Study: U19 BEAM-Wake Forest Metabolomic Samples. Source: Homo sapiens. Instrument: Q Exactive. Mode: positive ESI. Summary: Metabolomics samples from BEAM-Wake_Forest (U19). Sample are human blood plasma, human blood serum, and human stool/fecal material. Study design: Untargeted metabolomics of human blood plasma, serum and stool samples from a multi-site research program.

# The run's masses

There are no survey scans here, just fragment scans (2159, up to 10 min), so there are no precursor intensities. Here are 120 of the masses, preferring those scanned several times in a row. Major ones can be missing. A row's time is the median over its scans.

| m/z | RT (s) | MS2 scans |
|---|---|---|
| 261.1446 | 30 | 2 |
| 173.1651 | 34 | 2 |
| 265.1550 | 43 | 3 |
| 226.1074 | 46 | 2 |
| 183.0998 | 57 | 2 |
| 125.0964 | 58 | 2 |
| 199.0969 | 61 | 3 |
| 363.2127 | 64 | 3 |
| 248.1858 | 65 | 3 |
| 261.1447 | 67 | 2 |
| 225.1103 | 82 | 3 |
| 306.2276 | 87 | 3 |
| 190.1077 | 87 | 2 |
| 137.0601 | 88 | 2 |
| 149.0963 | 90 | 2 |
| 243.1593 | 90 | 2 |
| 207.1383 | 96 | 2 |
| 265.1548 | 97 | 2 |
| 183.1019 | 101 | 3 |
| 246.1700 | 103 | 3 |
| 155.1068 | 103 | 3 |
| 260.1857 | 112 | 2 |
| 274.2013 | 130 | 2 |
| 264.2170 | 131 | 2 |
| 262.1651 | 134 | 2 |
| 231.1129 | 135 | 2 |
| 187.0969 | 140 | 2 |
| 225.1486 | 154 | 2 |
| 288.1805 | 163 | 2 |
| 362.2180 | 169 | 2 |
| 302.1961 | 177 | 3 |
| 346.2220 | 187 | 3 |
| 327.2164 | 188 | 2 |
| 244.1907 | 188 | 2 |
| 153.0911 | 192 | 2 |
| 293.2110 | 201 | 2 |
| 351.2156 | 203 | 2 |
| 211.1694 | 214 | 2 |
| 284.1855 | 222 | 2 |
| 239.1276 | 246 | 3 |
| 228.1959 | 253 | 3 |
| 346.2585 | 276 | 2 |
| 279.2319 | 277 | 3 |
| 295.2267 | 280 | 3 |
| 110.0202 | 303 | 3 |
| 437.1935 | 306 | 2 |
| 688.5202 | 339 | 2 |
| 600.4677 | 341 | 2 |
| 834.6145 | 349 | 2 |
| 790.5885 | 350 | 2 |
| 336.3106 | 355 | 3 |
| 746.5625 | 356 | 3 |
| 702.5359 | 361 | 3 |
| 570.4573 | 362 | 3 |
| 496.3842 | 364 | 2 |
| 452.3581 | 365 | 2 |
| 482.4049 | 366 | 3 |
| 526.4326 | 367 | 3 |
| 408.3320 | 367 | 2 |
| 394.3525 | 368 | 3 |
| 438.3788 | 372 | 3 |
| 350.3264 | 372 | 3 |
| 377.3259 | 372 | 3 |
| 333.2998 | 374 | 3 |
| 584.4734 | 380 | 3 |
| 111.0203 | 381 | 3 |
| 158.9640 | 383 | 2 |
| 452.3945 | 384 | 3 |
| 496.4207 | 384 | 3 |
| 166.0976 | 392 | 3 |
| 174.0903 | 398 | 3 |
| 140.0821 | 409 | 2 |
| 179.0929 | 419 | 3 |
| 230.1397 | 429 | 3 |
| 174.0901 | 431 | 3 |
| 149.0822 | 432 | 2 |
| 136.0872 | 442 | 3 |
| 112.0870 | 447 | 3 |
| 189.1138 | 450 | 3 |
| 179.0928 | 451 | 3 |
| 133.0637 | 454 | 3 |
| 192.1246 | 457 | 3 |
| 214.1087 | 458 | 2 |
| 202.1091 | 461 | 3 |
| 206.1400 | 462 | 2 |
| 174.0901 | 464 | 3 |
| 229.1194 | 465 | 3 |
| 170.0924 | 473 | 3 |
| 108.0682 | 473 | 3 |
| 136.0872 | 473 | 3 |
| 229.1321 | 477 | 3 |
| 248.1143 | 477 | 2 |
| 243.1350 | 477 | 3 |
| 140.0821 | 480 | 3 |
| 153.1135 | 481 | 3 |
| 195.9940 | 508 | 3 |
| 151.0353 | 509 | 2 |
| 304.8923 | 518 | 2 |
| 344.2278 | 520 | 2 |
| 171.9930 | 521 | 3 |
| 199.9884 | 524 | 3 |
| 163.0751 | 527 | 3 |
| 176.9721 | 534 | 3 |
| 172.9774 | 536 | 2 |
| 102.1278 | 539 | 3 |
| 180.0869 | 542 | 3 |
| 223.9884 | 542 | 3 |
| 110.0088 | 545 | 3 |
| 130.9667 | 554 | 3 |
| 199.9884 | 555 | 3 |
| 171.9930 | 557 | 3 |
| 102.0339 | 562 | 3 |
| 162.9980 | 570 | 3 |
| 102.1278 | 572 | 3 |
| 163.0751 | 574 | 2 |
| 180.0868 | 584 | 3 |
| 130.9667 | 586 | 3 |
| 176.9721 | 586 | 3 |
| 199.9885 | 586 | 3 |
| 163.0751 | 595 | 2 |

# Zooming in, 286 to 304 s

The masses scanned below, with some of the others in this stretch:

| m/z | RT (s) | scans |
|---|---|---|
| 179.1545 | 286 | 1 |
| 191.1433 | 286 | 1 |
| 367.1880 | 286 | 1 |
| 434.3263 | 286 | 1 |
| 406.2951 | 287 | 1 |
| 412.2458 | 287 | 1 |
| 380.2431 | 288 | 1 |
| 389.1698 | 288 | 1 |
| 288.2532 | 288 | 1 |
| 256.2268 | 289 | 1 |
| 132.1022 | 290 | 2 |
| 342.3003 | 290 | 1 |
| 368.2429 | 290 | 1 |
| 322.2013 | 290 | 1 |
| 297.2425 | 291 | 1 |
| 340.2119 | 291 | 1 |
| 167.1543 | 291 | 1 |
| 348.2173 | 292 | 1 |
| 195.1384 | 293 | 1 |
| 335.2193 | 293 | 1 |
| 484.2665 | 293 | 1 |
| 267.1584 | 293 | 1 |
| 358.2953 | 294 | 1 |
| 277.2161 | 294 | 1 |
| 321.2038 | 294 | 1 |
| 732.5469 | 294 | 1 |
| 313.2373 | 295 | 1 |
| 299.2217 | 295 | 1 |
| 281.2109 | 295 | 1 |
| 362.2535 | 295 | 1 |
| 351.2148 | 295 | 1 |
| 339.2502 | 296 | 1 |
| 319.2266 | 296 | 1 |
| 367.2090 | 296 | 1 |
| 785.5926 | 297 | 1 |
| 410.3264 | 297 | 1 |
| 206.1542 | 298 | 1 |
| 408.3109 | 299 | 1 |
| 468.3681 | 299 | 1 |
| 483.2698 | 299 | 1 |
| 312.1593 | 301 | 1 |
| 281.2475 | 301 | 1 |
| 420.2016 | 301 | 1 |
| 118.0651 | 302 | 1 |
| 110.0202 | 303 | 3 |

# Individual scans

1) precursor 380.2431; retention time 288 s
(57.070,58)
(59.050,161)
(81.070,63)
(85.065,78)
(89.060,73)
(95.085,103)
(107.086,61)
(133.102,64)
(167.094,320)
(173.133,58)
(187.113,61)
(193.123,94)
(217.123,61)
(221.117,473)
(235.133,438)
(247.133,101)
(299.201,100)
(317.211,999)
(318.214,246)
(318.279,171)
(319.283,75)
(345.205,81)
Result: Composition C21H34NO5+; not identified further. Estimated probability 1.00. Likely class: Prenol lipids.
Peak assignments:
57.070 C4H9+
59.050 C3H7O+
81.070 C6H9+
85.065 C5H9O+
95.085 C7H11+
107.086 C8H11+
133.102 C10H13+
167.094 C9H13NO2+•
173.133 C13H17+
187.113 C13H15O+
193.123 C12H17O2+
217.123 C14H17O2+
221.117 C13H17O3+
235.133 C14H19O3+
247.133 C15H19O3+
299.201 C20H27O2+
317.211 C20H29O3+ loss of CH5NO2

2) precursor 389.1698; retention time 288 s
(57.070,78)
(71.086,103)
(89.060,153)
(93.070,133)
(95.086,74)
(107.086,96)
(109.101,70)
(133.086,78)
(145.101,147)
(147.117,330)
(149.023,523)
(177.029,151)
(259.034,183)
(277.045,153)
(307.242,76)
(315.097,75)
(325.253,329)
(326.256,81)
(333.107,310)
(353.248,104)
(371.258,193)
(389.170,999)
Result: Ion C16H31NaO7P+, likely [M+Na]+ of C16H31O7P; structure open. This ion alone may not settle the call. Estimated probability 0.85.
Peak assignments:
57.070 C4H9+
71.086 C5H11+
89.060 C4H9O2+
93.070 C7H9+
95.086 C7H11+
107.086 C8H11+
109.101 C8H13+
133.086 C6H13O3+
145.101 C11H13+
147.117 C11H15+
149.023 C8H5O3+
177.029 C4H11NaO4P+
259.034 C8H13NaO6P+
277.045 C8H15NaO7P+
315.097 C12H21NaO6P+ loss of C4H10O
333.107 C12H23NaO7P+ loss of C4H8
389.170 C16H31NaO7P+ precursor

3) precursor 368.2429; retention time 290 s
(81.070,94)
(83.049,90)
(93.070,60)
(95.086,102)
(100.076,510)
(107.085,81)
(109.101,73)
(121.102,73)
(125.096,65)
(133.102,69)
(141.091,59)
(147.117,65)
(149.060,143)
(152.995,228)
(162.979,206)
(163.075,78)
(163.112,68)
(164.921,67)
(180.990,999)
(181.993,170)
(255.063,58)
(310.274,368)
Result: Tentative composition C20H34NO5+. Much of the strong signal is not assigned to this ion.

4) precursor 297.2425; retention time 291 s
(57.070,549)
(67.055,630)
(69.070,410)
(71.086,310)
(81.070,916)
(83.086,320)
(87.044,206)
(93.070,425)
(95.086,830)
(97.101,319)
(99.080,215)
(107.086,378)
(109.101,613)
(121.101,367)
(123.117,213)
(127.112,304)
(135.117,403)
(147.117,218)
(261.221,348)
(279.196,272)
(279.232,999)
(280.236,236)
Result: A weak lead: FA 18:1;O2, C18H34O4, [M+H-H2O]+. Estimated probability 0.54.
Peak assignments:
57.070 C4H9+
67.055 C5H7+
69.070 C5H9+
71.086 C5H11+
81.070 C6H9+
83.086 C6H11+
87.044 C4H7O2+
93.070 C7H9+
95.086 C7H11+
97.101 C7H13+
99.080 C6H11O+
107.086 C8H11+
109.101 C8H13+
121.101 C9H13+
123.117 C9H15+
127.112 C8H15O+
135.117 C10H15+
147.117 C11H15+
261.221 C18H29O+ loss of 2 H2O
279.232 C18H31O2+ loss of H2O

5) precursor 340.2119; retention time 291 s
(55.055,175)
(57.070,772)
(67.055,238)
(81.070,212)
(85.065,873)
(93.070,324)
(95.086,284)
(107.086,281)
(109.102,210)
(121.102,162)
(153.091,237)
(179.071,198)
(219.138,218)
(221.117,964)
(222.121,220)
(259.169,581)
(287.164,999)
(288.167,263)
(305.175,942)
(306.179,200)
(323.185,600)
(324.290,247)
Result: Composition C18H30NO5+; not identified further. Estimated probability 0.99.
Peak assignments:
55.055 C4H7+
57.070 C4H9+
67.055 C5H7+
81.070 C6H9+
85.065 C5H9O+
93.070 C7H9+
95.086 C7H11+
107.086 C8H11+
109.102 C8H13+
121.102 C9H13+
153.091 C9H13O2+
179.071 C10H11O3+
219.138 C14H19O2+
221.117 C13H17O3+
259.169 C17H23O2+
287.164 C18H23O3+ loss of 2 H2O + NH3
305.175 C18H25O4+ loss of H2O + NH3
323.185 C18H27O5+ loss of NH3

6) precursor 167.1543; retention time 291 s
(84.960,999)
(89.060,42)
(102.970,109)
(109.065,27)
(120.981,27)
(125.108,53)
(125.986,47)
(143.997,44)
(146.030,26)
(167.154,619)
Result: Tentative composition C10H19N2+. The call may need more than this one scan. Much of the strong signal is not assigned to this ion.

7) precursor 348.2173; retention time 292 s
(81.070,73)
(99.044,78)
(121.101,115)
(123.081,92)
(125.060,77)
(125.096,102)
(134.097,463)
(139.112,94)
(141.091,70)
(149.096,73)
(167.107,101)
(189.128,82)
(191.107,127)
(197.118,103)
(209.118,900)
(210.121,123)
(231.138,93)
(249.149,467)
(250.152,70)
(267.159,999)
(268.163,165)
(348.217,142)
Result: Composition C20H30NO4+; not identified further. Estimated probability 0.96.
Peak assignments:
81.070 C6H9+
99.044 C5H7O2+
121.101 C9H13+
123.081 C8H11O+
125.060 C7H9O2+
125.096 C8H13O+
134.097 C9H12N+
139.112 C9H15O+
141.091 C8H13O2+
149.096 C10H13O+
167.107 C10H15O2+
189.128 C13H17O+
191.107 C12H15O2+
197.118 C11H17O3+
209.118 C12H17O3+
231.138 C15H19O2+
249.149 C15H21O3+ loss of C5H9NO
267.159 C15H23O4+ loss of C5H7N
348.217 C20H30NO4+ precursor

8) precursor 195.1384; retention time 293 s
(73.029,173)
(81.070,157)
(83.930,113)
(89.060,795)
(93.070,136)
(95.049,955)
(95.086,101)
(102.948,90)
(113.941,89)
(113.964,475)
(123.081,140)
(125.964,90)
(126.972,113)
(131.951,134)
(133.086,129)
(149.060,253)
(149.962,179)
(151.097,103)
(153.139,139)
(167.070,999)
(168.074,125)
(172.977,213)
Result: Ion C12H19O2+, likely [M+H]+ of C12H18O2; structure open. Much of the strong signal is not assigned to this ion.

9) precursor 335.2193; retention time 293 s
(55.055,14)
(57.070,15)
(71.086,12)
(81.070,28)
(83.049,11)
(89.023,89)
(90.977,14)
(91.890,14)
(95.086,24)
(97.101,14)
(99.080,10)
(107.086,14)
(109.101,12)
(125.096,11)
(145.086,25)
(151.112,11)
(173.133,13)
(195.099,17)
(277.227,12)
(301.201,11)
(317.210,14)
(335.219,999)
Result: Ion C18H32NaO4+, likely [M+Na]+ of C18H32O4; structure open. Estimated probability 0.93.
Peak assignments:
55.055 C4H7+
57.070 C4H9+
71.086 C5H11+
81.070 C6H9+
83.049 C5H7O+
89.023 C3H5O3+
95.086 C7H11+
97.101 C7H13+
99.080 C6H11O+
107.086 C8H11+
109.101 C8H13+
125.096 C8H13O+
145.086 C7H13O3+
151.112 C10H15O+
173.133 C13H17+
195.099 C9H16NaO3+
335.219 C18H32NaO4+ precursor

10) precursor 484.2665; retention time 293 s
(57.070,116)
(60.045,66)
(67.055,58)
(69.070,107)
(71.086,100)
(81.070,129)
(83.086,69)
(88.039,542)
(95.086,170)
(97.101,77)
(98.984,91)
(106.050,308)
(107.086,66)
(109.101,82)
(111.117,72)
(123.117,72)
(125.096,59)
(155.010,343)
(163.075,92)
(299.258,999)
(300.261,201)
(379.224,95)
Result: A weak lead: LPS 15:0, C21H42NO9P, [M+H]+. Estimated probability 0.58.
Peak assignments:
57.070 C4H9+
60.045 C2H6NO+
67.055 C5H7+
69.070 C5H9+
71.086 C5H11+
81.070 C6H9+
83.086 C6H11+
88.039 C3H6NO2+
95.086 C7H11+
97.101 C7H13+
98.984 H4O4P+
106.050 C3H8NO3+
107.086 C8H11+
109.101 C8H13+
111.117 C8H15+
123.117 C9H15+
125.096 C8H13O+
155.010 C3H8O5P+
163.075 C10H11O2+
299.258 C18H35O3+
379.224 C18H36O6P+

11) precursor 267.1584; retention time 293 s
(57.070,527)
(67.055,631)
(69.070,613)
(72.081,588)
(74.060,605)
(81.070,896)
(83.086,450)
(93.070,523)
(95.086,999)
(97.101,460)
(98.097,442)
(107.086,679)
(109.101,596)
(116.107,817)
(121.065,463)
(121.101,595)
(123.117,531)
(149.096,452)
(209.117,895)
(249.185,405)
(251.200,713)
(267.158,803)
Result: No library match. No confident formula. Neutral losses: C6H10O4 to 121.101. Fragments with one fitting formula: 149.096 C10H13O+, 123.117 C9H15+, 121.101 C9H13+, 121.065 C8H9O+, 116.107 C6H14NO+, 109.101 C8H13+, 107.086 C8H11+, 98.097 C6H12N+, 97.101 C7H13+, 95.086 C7H11+, 93.070 C7H9+, 83.086 C6H11+, 81.070 C6H9+, 74.060 C3H8NO+, 72.081 C4H10N+, 69.070 C5H9+, 67.055 C5H7+, 57.070 C4H9+.

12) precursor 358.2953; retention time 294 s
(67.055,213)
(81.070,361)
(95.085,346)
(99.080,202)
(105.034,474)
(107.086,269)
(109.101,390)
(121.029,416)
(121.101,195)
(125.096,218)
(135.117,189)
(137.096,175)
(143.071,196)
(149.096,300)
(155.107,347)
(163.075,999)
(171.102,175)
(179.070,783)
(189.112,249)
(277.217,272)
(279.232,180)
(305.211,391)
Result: Tentative composition C20H40NO4+. Estimated probability 0.77.
Peak assignments:
67.055 C5H7+
81.070 C6H9+
95.085 C7H11+
99.080 C6H11O+
105.034 C7H5O+
107.086 C8H11+
109.101 C8H13+
121.029 C7H5O2+
121.101 C9H13+
125.096 C8H13O+
135.117 C10H15+
137.096 C9H13O+
143.071 C7H11O3+
149.096 C10H13O+
155.107 C9H15O2+
163.075 C10H11O2+
171.102 C9H15O3+
189.112 C9H17O4+
277.217 C18H29O2+
279.232 C18H31O2+

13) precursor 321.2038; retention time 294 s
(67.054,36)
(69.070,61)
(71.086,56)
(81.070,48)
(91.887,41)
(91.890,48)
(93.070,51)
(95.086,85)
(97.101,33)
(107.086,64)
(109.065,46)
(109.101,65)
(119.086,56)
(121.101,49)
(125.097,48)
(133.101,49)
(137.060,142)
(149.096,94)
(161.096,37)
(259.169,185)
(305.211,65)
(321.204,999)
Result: Ion C17H30NaO4+, likely [M+Na]+ of C17H30O4; structure open. This ion alone may not settle the call. Estimated probability 0.92.
Peak assignments:
67.054 C5H7+
69.070 C5H9+
71.086 C5H11+
81.070 C6H9+
93.070 C7H9+
95.086 C7H11+
97.101 C7H13+
107.086 C8H11+
109.065 C7H9O+
109.101 C8H13+
119.086 C9H11+
121.101 C9H13+
125.097 C8H13O+
133.101 C10H13+
137.060 C8H9O2+
149.096 C10H13O+
161.096 C11H13O+
321.204 C17H30NaO4+ precursor

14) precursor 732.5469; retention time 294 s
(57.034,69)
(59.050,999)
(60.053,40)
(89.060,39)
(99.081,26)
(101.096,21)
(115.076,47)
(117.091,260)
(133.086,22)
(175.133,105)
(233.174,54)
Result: PPG (12), CC(O)COC(C)COC(C)COC(C)COC(C)COC(C)COC(C)COC(C)COC(C)COC(C)COC(C)COC(C)CO; C36H74O13, [M+NH4]+. No standard was run. Estimated probability 0.95. Likely class: Organooxygen compounds.
Possible structures for C36H74O13 [M+NH4]+ (probability):
PPG (12), CC(O)COC(C)COC(C)COC(C)COC(C)COC(C)COC(C)COC(C)COC(C)COC(C)COC(C)COC(C)CO 95%
something else 5%
Peak assignments:
57.034 C3H5O+
59.050 C3H7O+
115.076 C6H11O2+
117.091 C6H13O2+
175.133 C9H19O3+
233.174 C12H25O4+

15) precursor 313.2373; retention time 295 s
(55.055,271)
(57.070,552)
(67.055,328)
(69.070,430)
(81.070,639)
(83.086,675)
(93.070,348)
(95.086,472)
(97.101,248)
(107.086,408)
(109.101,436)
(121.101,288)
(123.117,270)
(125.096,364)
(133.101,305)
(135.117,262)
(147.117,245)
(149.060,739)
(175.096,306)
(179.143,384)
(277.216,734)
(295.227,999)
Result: Appears at about the same time as scan 9, and the two masses fit one molecule, C18H32O4, as [M+Na]+ there and [M+H]+ here. Likely the lipid FA 18:2;O2 (C18H32O4, [M+H]+). Estimated probability 0.81.
Peak assignments:
55.055 C4H7+
57.070 C4H9+
67.055 C5H7+
69.070 C5H9+
81.070 C6H9+
83.086 C6H11+
93.070 C7H9+
95.086 C7H11+
97.101 C7H13+
107.086 C8H11+
109.101 C8H13+
121.101 C9H13+
123.117 C9H15+
125.096 C8H13O+
133.101 C10H13+
135.117 C10H15+
147.117 C11H15+
149.060 C9H9O2+
175.096 C8H15O4+
179.143 C12H19O+
277.216 C18H29O2+ loss of 2 H2O
295.227 C18H31O3+ loss of H2O

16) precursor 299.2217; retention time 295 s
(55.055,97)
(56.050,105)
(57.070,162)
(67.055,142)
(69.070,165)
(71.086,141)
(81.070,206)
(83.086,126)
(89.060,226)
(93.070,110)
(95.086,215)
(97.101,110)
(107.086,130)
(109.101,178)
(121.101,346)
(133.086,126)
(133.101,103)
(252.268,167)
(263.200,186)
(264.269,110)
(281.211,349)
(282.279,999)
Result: Comes out with scan 13, and the two masses fit one molecule, C17H30O4, as [M+Na]+ there and [M+H]+ here. That would make the ion C17H31O4+.
Peak assignments:
55.055 C4H7+
57.070 C4H9+
67.055 C5H7+
69.070 C5H9+
71.086 C5H11+
81.070 C6H9+
83.086 C6H11+
93.070 C7H9+
95.086 C7H11+
97.101 C7H13+
107.086 C8H11+
109.101 C8H13+
121.101 C9H13+
133.101 C10H13+
263.200 C17H27O2+ loss of 2 H2O
281.211 C17H29O3+ loss of H2O

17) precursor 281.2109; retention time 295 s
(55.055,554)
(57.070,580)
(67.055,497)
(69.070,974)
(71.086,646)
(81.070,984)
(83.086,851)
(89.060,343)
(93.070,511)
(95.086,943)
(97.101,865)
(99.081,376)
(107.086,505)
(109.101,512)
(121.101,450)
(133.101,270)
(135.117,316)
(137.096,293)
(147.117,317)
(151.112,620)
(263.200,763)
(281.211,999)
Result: Composition C17H29O3+; not identified further. This scan alone may not settle the call. Estimated probability 0.98.
Peak assignments:
55.055 C4H7+
57.070 C4H9+
67.055 C5H7+
69.070 C5H9+
71.086 C5H11+
81.070 C6H9+
83.086 C6H11+
93.070 C7H9+
95.086 C7H11+
97.101 C7H13+
99.081 C6H11O+
107.086 C8H11+
109.101 C8H13+
121.101 C9H13+
133.101 C10H13+
135.117 C10H15+
137.096 C9H13O+
147.117 C11H15+
151.112 C10H15O+
263.200 C17H27O2+ loss of H2O
281.211 C17H29O3+ precursor

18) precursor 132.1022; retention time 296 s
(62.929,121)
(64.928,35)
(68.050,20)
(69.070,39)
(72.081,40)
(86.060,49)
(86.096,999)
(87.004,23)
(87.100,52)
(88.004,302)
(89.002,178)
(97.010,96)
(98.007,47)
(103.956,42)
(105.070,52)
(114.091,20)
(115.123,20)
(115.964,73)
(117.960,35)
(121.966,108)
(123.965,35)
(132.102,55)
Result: [M+H]+ of C6H13NO2; a weak lead is Leucine, CC(C)CC(N)C(=O)O or something close to it. Estimated probability 0.66. Likely class: Carboxylic acids and derivatives.
Peak assignments:
86.060 C4H8NO+ loss of C2H6O
86.096 C5H12N+ loss of CH2O2
132.102 C6H14NO2+ precursor

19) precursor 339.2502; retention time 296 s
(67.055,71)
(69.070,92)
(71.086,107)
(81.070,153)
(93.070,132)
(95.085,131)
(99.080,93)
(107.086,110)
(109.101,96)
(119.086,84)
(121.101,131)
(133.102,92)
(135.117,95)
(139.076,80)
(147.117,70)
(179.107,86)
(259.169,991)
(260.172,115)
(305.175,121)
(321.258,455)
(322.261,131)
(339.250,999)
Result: Tentative composition C18H36NaO4+.

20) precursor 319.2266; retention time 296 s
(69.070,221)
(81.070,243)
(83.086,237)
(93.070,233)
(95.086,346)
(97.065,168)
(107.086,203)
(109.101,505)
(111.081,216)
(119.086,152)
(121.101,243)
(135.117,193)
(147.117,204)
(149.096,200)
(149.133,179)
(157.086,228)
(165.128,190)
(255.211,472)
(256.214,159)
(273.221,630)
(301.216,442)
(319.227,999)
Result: Ion C20H31O3+, likely [M+H]+ of C20H30O3; structure open. Estimated probability 0.75. Likely class: Prenol lipids.
Possible structures (probability):
Isosteviol, CC12CCC3C(CCC4C(C)(C(=O)O)CCCC34C)(CC1=O)C2 as [M+H]+ 12%
Steviol, C=C1CC23CCC4C(C)(C(=O)O)CCCC4(C)C2CCC1(O)C3 as [M+H]+ 9%
C=C1CCC2C(C)(C(=O)O)CCCC2(C)C1CCC(=CCO)CO as [M+H-H2O]+ 7%
CC(C)C1=CC2(O)CCC3C(C)(C)CCCC34C(=O)OC24CC1 as [M+H]+ 5%
something else 67%
Peak assignments:
69.070 C5H9+
81.070 C6H9+
83.086 C6H11+
93.070 C7H9+
95.086 C7H11+
97.065 C6H9O+
107.086 C8H11+
109.101 C8H13+
111.081 C7H11O+
119.086 C9H11+
121.101 C9H13+
135.117 C10H15+
147.117 C11H15+
149.096 C10H13O+
149.133 C11H17+
157.086 C8H13O3+
165.128 C11H17O+
255.211 C19H27+ loss of CH2O2 + H2O
273.221 C19H29O+ loss of CH2O2
301.216 C20H29O2+ loss of H2O
319.227 C20H31O3+ precursor

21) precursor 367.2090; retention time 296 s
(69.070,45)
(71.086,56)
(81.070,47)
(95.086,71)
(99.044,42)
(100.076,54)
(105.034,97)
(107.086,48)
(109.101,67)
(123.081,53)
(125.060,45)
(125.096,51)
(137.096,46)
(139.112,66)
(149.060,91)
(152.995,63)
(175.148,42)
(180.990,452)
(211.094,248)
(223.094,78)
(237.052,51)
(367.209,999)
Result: Tentative composition C18H32NaO6+. Estimated probability 0.61.
Peak assignments:
69.070 C5H9+
71.086 C5H11+
81.070 C6H9+
95.086 C7H11+
99.044 C5H7O2+
105.034 C7H5O+
107.086 C8H11+
109.101 C8H13+
123.081 C8H11O+
125.060 C7H9O2+
125.096 C8H13O+
137.096 C9H13O+
139.112 C9H15O+
149.060 C9H9O2+
175.148 C13H19+
211.094 C9H16NaO4+
223.094 C10H16NaO4+
367.209 C18H32NaO6+ precursor

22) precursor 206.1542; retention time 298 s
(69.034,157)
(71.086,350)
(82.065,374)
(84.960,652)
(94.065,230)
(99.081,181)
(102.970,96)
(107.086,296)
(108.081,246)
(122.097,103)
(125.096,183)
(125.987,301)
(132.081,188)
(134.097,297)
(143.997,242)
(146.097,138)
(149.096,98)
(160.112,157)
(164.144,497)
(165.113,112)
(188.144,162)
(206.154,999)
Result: Tentative composition C13H20NO+. Estimated probability 0.51.
Peak assignments:
69.034 C4H5O+
71.086 C5H11+
82.065 C5H8N+
94.065 C6H8N+
99.081 C6H11O+
107.086 C8H11+ loss of C5H9NO
108.081 C7H10N+ loss of C6H10O
122.097 C8H12N+ loss of C5H8O
125.096 C8H13O+ loss of C5H7N
132.081 C9H10N+ loss of C4H10O
134.097 C9H12N+ loss of C4H8O
146.097 C10H12N+ loss of C3H8O
149.096 C10H13O+ loss of C3H7N
160.112 C11H14N+ loss of C2H6O
164.144 C11H18N+ loss of C2H2O
188.144 C13H18N+ loss of H2O
206.154 C13H20NO+ precursor

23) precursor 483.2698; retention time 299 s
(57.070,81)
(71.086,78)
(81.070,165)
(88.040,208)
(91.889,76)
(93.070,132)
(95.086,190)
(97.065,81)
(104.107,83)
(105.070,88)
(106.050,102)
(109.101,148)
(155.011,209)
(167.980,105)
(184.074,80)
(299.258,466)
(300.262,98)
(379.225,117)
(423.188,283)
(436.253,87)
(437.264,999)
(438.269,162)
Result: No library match. No confident formula. Neutral losses: CH2O2 to 437.264. Fragments with one fitting formula: 109.101 C8H13+, 106.050 C3H8NO3+, 105.070 C8H9+, 104.107 C5H14NO+, 97.065 C6H9O+, 95.086 C7H11+, 93.070 C7H9+, 88.040 C3H6NO2+, 81.070 C6H9+, 71.086 C5H11+, 57.070 C4H9+.

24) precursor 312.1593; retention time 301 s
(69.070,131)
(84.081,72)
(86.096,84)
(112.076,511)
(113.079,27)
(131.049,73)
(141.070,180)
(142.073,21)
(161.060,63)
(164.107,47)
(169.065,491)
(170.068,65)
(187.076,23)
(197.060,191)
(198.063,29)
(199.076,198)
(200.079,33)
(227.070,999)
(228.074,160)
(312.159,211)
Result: [M+H]+ of C19H21NO3, probably Piperettine, O=C(C=CC=CC=Cc1ccc2c(c1)OCO2)N1CCCCC1. Estimated probability 0.72. Likely class: Benzodioxoles.
Possible structures for C19H21NO3 [M+H]+ (probability):
Piperettine, O=C(C=CC=CC=Cc1ccc2c(c1)OCO2)N1CCCCC1 72%
something else 28%
Peak assignments:
69.070 C5H9+
84.081 C5H10N+ tetrahydropyridinium (piperidine type)
86.096 C5H12N+ (*N1CCCCC1)
112.076 C6H10NO+ (*C(=O)N1CCCCC1)
131.049 C9H7O+
141.070 C11H9+
161.060 C10H9O2+
164.107 C10H14NO+ (*C=CC=CC(=O)N1CCCCC1)
169.065 C12H9O+
197.060 C13H9O2+
199.076 C13H11O2+ (*C=CC=CC=Cc1ccc2c(c1)OCO2)
227.070 C14H11O3+ (*C(=O)C=CC=CC=Cc1ccc2c(c1)OCO2)
312.159 C19H22NO3+ precursor

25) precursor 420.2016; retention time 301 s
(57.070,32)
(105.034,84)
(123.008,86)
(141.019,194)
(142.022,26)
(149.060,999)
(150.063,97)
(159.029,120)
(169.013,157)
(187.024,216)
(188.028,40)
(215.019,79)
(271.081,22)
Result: [M+NH4]+ of C22H26O7, probably 2-[2-[2-(2-benzoyloxyethoxy)ethoxy]ethoxy]ethyl benzoate, O=C(OCCOCCOCCOCCOC(=O)c1ccccc1)c1ccccc1. Estimated probability 0.74. Likely class: Benzene and substituted derivatives.
Possible structures for C22H26O7 [M+NH4]+ (probability):
2-[2-[2-(2-benzoyloxyethoxy)ethoxy]ethoxy]ethyl benzoate, O=C(OCCOCCOCCOCCOC(=O)c1ccccc1)c1ccccc1 74%
something else 26%
Peak assignments:
105.034 C7H5O+ benzoyl
141.019 C6H5O4+
149.060 C9H9O2+ (*CCOC(=O)c1ccccc1)
159.029 C6H7O5+
169.013 C7H5O5+
187.024 C7H7O6+
215.019 C8H7O7+

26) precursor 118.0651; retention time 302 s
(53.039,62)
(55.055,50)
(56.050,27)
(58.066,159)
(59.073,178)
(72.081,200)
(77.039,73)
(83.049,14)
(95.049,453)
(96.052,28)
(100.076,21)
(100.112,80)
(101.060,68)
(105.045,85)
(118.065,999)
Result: Composition C8H8N+; not identified further.

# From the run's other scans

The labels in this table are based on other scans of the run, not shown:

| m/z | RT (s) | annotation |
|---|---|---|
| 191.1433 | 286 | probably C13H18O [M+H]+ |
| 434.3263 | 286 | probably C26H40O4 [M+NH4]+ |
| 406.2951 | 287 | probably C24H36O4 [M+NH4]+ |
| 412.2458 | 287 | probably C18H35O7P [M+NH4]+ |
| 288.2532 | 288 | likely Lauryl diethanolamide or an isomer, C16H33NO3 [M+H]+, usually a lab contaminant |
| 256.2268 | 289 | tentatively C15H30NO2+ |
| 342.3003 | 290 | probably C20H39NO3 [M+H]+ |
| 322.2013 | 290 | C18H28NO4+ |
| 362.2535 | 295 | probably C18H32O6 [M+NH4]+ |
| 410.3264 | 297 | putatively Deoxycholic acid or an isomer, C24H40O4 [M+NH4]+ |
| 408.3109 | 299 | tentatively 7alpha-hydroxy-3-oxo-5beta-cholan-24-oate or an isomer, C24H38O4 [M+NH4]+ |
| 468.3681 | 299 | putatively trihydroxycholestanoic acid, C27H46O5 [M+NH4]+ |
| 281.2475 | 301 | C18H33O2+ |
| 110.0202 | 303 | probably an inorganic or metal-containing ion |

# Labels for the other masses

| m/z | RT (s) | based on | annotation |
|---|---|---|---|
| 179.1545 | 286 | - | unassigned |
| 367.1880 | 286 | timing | probably [M+H]+ of the molecule that gives 389.1698 (C16H31O7P) |
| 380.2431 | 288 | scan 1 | C21H34NO5+ |
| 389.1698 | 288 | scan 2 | probably C16H31O7P [M+Na]+ |
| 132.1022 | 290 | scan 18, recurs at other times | tentatively Leucine or an isomer, C6H13NO2 [M+H]+ (perhaps background, or a peak's tail) |
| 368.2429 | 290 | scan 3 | tentatively C20H34NO5+ (the spectrum may be mixed) |
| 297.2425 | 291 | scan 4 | tentatively FA 18:1;O2, C18H34O4 [M+H-H2O]+ |
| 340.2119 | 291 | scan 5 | C18H30NO5+ |
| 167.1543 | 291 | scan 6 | tentatively C10H19N2+ (the spectrum may be mixed) |
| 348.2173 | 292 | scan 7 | C20H30NO4+ |
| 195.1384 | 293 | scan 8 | probably C12H18O2 [M+H]+ (the spectrum may be mixed) |
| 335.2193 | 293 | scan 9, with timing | probably [M+Na]+ of the molecule that gives 313.2373 (likely FA 18:2;O2) |
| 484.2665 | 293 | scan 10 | tentatively LPS 15:0, C21H42NO9P [M+H]+ |
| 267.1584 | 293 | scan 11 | unassigned |
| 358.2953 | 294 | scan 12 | tentatively C20H40NO4+ |
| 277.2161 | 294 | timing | probably [M+H-2H2O]+ of the molecule that gives 313.2373 (likely FA 18:2;O2) |
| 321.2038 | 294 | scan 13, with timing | probably [M+Na]+ of the molecule that gives 299.2217 (C17H30O4) |
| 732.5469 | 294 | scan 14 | PPG (12), C36H74O13 [M+NH4]+, usually a lab contaminant |
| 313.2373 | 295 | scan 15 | likely FA 18:2;O2, C18H32O4 [M+H]+ |
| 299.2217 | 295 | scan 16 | probably C17H30O4 [M+H]+ |
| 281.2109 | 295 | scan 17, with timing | probably [M+H-H2O]+ of the molecule that gives 299.2217 (C17H30O4) |
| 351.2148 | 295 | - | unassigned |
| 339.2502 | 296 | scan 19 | tentatively C18H36NaO4+ |
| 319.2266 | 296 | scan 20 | probably C20H30O3 [M+H]+ |
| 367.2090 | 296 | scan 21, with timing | probably [M+Na]+ of the molecule that gives 362.2535 (C18H32O6) |
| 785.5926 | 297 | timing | probably [2M+H]+ of the molecule that gives 410.3264 (putatively Deoxycholic acid or an isomer) |
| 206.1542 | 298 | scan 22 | tentatively C13H20NO+ |
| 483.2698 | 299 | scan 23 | unassigned |
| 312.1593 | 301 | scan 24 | likely Piperettine, C19H21NO3 [M+H]+ |
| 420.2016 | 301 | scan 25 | likely 2-[2-[2-(2-benzoyloxyethoxy)ethoxy]ethoxy]ethyl benzoate, C22H26O7 [M+NH4]+, usually a lab contaminant |
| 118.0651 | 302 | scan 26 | probably C8H8N+ |

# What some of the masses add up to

- At 288 s, 2 masses probably come from one molecule, C16H31O7P: 389.1698 [M+Na]+ and 367.1880 [M+H]+.
- At 295 s, 3 masses probably come from one molecule, likely FA 18:2;O2 (C18H32O4): 313.2373 [M+H]+, 335.2193 [M+Na]+ and 277.2161 [M+H-2H2O]+.
- At 295 s, 3 masses probably come from one molecule, C17H30O4: 299.2217 [M+H]+, 321.2038 [M+Na]+ and 281.2109 [M+H-H2O]+.
- At 295 s, 2 masses probably come from one molecule, C18H32O6: 362.2535 [M+NH4]+ and 367.2090 [M+Na]+.
- At 297 s, 2 masses probably come from one molecule, putatively Deoxycholic acid or an isomer (C24H40O4): 410.3264 [M+NH4]+ and 785.5926 [2M+H]+.